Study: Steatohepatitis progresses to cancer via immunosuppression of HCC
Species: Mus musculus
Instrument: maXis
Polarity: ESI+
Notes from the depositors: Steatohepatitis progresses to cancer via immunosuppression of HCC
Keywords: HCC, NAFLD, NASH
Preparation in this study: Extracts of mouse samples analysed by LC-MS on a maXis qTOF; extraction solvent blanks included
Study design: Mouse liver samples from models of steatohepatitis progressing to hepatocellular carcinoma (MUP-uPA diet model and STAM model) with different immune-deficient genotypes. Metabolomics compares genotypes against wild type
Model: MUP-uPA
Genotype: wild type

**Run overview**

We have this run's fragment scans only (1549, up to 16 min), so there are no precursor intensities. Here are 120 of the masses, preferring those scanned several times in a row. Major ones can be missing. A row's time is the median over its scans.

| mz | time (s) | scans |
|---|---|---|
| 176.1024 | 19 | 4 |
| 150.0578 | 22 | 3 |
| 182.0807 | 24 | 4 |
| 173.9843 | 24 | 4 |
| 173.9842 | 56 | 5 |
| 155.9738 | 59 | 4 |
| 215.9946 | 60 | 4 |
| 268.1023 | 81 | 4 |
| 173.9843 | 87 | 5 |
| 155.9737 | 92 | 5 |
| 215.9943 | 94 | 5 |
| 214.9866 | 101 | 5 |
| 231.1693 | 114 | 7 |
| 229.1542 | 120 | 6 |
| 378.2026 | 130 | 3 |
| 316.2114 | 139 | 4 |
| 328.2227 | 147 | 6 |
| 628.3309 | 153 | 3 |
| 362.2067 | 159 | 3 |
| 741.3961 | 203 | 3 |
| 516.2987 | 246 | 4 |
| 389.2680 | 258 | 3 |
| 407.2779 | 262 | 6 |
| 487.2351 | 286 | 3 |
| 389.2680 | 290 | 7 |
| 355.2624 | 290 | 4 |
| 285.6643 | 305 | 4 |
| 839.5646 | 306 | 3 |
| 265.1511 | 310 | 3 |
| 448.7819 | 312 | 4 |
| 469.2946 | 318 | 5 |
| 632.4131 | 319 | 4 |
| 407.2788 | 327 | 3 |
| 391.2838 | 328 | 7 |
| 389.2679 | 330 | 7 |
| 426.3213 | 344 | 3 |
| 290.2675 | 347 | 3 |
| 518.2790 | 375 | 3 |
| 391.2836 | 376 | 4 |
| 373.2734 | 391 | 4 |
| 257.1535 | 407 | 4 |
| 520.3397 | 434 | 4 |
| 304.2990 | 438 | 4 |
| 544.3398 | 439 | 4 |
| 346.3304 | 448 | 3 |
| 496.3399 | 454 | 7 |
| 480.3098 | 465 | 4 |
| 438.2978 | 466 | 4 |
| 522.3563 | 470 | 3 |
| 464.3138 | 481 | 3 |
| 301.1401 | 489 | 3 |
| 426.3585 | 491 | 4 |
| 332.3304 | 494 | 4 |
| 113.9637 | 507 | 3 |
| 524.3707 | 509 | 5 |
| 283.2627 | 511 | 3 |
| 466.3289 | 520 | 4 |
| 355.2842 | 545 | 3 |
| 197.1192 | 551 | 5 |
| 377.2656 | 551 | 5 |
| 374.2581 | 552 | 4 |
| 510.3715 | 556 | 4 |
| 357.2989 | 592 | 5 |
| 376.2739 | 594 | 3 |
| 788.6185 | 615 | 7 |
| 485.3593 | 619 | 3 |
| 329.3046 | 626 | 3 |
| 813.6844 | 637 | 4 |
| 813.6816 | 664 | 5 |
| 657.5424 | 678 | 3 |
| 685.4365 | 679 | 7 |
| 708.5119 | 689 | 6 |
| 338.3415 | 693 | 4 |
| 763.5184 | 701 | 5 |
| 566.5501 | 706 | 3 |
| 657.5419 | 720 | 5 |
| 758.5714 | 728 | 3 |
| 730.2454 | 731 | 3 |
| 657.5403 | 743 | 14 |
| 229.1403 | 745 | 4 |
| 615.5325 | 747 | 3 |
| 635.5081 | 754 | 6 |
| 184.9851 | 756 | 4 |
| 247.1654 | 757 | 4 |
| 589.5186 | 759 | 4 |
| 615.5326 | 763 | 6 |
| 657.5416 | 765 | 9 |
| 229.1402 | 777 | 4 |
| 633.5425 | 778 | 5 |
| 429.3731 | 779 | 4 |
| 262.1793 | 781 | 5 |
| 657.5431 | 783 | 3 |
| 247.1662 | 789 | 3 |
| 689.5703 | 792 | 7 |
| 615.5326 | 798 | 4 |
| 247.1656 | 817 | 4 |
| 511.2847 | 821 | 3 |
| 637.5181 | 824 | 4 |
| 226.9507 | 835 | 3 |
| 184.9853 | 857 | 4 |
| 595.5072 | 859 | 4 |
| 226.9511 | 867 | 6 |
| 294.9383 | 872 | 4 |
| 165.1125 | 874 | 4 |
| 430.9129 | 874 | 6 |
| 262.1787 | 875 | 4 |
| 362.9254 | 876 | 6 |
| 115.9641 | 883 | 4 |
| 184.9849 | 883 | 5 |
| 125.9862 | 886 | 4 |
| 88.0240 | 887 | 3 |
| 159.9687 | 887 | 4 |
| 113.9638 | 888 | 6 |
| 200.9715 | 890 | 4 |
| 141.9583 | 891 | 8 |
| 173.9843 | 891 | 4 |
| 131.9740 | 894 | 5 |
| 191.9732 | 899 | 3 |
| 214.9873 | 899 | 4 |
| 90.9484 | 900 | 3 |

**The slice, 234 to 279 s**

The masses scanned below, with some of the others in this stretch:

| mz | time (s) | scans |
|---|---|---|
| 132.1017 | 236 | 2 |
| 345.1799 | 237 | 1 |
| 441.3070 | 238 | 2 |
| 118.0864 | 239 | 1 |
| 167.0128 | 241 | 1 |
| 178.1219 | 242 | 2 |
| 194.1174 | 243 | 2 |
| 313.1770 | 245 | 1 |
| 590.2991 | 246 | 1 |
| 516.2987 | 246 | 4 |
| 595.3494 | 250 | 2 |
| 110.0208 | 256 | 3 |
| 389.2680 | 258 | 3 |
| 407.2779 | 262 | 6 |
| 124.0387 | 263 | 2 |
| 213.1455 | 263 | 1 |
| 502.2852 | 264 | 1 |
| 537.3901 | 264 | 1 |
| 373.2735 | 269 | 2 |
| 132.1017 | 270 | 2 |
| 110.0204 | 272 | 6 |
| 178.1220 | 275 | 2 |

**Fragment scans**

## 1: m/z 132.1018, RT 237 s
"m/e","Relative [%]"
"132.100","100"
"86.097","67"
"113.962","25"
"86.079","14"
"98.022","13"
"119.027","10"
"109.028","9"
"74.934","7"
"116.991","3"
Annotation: C6H14NO2+; most likely C6H13NO2 as [M+H]+. No structure assigned.

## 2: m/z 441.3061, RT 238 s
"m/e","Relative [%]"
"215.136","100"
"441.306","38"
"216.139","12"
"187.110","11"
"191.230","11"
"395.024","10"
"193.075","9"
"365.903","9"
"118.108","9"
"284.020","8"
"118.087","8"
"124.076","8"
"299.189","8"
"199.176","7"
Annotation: Ion formula probably C22H41N4O5+. A better scan would help confirm this. (p = 0.76).
Annotated peaks: 441.306 C22H41N4O5+ (precursor); 215.136 C10H19N2O3+; 193.075 C13H9N2+; 124.076 C7H10NO+; 118.087 C5H12NO2+

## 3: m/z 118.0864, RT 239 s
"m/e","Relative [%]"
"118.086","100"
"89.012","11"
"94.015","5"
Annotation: The ion is C5H12NO2+. A better scan would help confirm this.

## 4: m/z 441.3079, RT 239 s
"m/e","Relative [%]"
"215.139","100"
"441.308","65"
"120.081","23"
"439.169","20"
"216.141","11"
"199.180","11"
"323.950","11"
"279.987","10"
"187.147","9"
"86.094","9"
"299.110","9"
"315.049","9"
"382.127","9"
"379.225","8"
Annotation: Ion formula probably C22H41N4O5+. A better scan would help confirm this. (p = 0.76).
Annotated peaks: 441.308 C22H41N4O5+ (precursor); 215.139 C10H19N2O3+; 199.180 C11H23N2O+; 187.147 C14H19+; 120.081 C8H10N+

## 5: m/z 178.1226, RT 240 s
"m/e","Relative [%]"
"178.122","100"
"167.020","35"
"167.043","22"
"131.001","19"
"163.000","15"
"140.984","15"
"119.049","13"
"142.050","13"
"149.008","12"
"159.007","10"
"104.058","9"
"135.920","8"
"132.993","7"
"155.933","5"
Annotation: The ion is C11H16NO+. A better scan would help confirm this.

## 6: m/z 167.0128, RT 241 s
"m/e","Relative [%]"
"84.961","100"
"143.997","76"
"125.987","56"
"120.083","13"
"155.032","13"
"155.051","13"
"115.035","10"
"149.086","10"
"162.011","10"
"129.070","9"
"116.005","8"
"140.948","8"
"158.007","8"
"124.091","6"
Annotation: Likely calcium adduct ion: CaC5H7N2O2+. A better scan would help confirm this. (p = 0.80)

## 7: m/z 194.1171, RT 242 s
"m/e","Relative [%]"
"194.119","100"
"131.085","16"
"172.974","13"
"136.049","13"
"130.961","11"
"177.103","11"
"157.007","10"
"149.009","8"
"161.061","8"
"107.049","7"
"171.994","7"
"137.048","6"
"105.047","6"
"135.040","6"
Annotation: Ion formula probably C11H16NO2+.

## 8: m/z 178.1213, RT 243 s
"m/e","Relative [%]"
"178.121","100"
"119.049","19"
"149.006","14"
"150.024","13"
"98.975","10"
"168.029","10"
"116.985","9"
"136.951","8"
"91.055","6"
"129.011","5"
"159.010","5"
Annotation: Ion formula probably C11H16NO+. A better scan would help confirm this.

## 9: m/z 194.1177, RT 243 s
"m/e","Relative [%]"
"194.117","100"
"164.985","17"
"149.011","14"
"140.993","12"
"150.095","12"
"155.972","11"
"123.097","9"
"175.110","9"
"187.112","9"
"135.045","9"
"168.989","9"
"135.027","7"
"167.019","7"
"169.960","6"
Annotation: Ion formula probably C11H16NO2+. A better scan would help confirm this.

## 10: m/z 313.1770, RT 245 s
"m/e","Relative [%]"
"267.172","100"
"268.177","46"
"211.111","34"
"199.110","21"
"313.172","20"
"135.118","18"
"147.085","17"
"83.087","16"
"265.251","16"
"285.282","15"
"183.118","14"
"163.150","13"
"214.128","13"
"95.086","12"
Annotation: Mass differences fit CH2O2 to 267.172. By mass alone: 135.118 C10H15+, 83.087 C6H11+. No confident formula. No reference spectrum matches.

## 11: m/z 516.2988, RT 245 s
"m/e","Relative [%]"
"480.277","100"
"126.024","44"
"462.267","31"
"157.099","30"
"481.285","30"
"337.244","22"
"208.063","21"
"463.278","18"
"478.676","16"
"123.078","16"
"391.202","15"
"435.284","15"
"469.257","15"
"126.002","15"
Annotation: Ion formula probably C26H46NO7S+. (p = 0.85). Likely class: Steroids and steroid derivatives.
Annotated peaks: 480.277 C26H42NO5S+ (2 H2O lost); 469.257 C25H41O6S+ (CH5NO lost); 462.267 C26H40NO4S+ (3 H2O lost); 208.063 C7H14NO4S+; 126.002 CH4NO6+

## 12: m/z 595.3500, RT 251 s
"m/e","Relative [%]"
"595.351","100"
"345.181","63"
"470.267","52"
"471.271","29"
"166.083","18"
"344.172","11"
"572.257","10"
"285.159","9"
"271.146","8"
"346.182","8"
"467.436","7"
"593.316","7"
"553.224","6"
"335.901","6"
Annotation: Ion formula probably C33H47N4O6+. (p = 0.56).
Annotated peaks: 595.351 C33H47N4O6+ (precursor); 471.271 C28H39O6+ (C5H8N4 lost); 285.159 C17H21N2O2+

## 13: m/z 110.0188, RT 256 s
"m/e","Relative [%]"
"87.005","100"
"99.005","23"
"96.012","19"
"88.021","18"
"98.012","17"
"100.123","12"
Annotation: Reads as inorganic or metal-containing ion. A better scan would help confirm this. (p = 0.80)

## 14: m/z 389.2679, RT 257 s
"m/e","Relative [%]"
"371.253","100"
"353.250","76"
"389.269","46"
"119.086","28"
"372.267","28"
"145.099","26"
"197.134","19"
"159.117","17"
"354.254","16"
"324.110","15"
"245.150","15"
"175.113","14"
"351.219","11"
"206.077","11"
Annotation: Ion formula probably C24H37O4+.

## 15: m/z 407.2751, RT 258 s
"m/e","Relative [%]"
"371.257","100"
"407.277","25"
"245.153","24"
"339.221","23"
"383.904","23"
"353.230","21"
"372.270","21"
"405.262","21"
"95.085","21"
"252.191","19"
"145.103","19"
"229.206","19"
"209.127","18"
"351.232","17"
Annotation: Ion formula probably C24H39O5+. A better scan would help confirm this. Much of the strong signal is not assigned to this ion.

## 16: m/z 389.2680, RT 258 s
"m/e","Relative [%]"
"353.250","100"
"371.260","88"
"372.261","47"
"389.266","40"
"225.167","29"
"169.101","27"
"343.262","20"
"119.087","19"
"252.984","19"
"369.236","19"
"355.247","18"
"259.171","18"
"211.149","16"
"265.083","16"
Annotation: The ion is C24H37O4+. Much of the strong signal is not assigned to this ion.

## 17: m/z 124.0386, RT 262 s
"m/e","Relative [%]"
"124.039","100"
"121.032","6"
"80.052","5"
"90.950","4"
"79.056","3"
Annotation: Ion formula probably C6H6NO2+.

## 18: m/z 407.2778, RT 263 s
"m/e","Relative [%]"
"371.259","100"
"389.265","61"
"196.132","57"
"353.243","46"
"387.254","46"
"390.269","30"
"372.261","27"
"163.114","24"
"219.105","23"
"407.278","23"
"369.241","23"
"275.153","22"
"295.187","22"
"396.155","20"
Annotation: Ion formula probably C24H39O5+.

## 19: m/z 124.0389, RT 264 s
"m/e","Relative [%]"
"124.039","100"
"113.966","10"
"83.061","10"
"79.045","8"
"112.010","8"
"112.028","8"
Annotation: Ion formula probably C6H6NO2+.

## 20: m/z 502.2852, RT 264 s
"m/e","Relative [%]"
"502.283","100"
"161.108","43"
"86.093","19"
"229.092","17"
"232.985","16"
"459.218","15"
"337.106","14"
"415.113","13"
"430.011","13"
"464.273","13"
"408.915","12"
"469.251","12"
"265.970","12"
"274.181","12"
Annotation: Ion formula probably C26H40N5O3S+. A better scan would help confirm this.

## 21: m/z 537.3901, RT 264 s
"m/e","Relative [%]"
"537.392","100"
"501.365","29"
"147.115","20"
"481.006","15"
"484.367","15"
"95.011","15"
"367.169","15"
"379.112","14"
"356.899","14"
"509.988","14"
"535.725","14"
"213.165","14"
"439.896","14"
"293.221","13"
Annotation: The ion is C30H53N2O6+. A better scan would help confirm this.

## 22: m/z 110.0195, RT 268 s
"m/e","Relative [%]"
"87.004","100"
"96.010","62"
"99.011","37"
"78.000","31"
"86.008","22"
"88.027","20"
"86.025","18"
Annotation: Reads as inorganic or metal-containing ion. (p = 0.81)

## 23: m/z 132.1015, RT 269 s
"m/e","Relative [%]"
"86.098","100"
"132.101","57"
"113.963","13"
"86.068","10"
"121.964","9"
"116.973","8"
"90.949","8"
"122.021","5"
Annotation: C6H14NO2+; most likely C6H13NO2 as [M+H]+. No structure assigned. (p = 0.92). Likely class: Carboxylic acids and derivatives. A better scan would help confirm this.
Structure candidates for C6H13NO2 [M+H]+, most likely first: Leucine, CC(C)CC(N)C(=O)O 0.21; Isoleucine, CCC(C)C(N)C(=O)O 0.04; not listed 0.75
Annotated peaks: 132.101 C6H14NO2+ (precursor); 86.098 C5H12N+ (CH2O2 lost)

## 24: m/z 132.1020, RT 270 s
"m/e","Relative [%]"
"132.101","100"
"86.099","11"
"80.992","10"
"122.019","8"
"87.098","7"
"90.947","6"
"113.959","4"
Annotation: The ion is C6H14NO2+.

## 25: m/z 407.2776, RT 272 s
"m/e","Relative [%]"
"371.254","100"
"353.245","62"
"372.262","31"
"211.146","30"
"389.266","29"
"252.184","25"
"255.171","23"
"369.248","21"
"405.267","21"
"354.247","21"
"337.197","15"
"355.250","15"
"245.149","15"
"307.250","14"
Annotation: Ion formula probably C24H39O5+. (p = 0.90).
Annotated peaks: 389.266 C24H37O4+ (H2O lost); 371.254 C24H35O3+ (2 H2O lost); 353.245 C24H33O2+ (3 H2O lost); 337.197 C19H29O5+ (C5H10 lost); 307.250 C16H35O5+ (C8H4 lost); 211.146 C16H19+

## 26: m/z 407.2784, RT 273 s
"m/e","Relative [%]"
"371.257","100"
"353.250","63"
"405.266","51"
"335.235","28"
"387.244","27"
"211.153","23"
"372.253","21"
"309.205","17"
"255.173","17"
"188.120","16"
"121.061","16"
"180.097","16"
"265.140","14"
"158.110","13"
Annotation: Ion formula probably C24H39O5+.

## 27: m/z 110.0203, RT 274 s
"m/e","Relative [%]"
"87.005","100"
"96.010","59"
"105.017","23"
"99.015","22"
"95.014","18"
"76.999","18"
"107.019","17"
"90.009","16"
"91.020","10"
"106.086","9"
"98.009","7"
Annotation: Reads as inorganic or metal-containing ion. A better scan would help confirm this. (p = 0.80)

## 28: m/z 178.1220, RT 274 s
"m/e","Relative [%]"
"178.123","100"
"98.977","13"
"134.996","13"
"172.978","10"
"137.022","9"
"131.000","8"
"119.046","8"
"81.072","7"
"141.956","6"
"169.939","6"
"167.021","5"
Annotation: Ion formula probably C11H16NO+. A better scan would help confirm this.

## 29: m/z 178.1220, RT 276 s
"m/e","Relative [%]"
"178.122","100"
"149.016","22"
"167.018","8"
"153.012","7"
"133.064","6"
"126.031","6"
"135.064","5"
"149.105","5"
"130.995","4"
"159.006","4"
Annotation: Ion formula probably C11H16NO+. A better scan would help confirm this.

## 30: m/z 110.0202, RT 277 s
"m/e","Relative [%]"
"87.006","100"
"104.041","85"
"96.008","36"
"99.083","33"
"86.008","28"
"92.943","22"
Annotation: Reads as inorganic or metal-containing ion. A better scan would help confirm this. (p = 0.80)

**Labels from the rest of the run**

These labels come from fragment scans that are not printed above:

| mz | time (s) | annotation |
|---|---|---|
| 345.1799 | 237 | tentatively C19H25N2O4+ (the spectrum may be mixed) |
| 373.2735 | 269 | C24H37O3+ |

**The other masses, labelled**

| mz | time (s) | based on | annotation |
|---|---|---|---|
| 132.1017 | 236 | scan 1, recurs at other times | probably C6H13NO2 [M+H]+ (perhaps background, or a peak's tail) |
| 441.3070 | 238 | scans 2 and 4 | tentatively C22H41N4O5+ |
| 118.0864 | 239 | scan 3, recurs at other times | probably C5H12NO2+ (perhaps background, or a peak's tail) |
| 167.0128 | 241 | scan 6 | probably a calcium adduct ion |
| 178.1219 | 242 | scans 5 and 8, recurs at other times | probably C11H16NO+ (perhaps background, or a peak's tail) |
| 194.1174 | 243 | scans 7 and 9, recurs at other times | tentatively C11H16NO2+ (perhaps background, or a peak's tail) |
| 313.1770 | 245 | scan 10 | unknown |
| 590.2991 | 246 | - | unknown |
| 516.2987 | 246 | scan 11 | tentatively C26H46NO7S+ |
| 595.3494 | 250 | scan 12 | tentatively C33H47N4O6+ |
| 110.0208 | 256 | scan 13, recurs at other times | probably an inorganic or metal-containing ion (perhaps background, or a peak's tail) |
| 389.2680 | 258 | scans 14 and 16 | tentatively C24H37O4+ |
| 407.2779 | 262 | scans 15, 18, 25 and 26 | tentatively C24H39O5+ (the spectrum may be mixed) |
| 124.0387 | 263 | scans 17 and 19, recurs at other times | tentatively C6H6NO2+ (perhaps background, or a peak's tail) |
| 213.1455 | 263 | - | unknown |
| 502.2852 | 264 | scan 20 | tentatively C26H40N5O3S+ |
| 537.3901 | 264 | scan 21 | probably C30H53N2O6+ |
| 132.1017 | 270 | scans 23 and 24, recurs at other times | probably C6H13NO2 [M+H]+ (perhaps background, or a peak's tail) |
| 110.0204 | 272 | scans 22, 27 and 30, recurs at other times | probably an inorganic or metal-containing ion (perhaps background, or a peak's tail) |
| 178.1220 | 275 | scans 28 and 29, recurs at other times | tentatively C11H16NO+ (perhaps background, or a peak's tail) |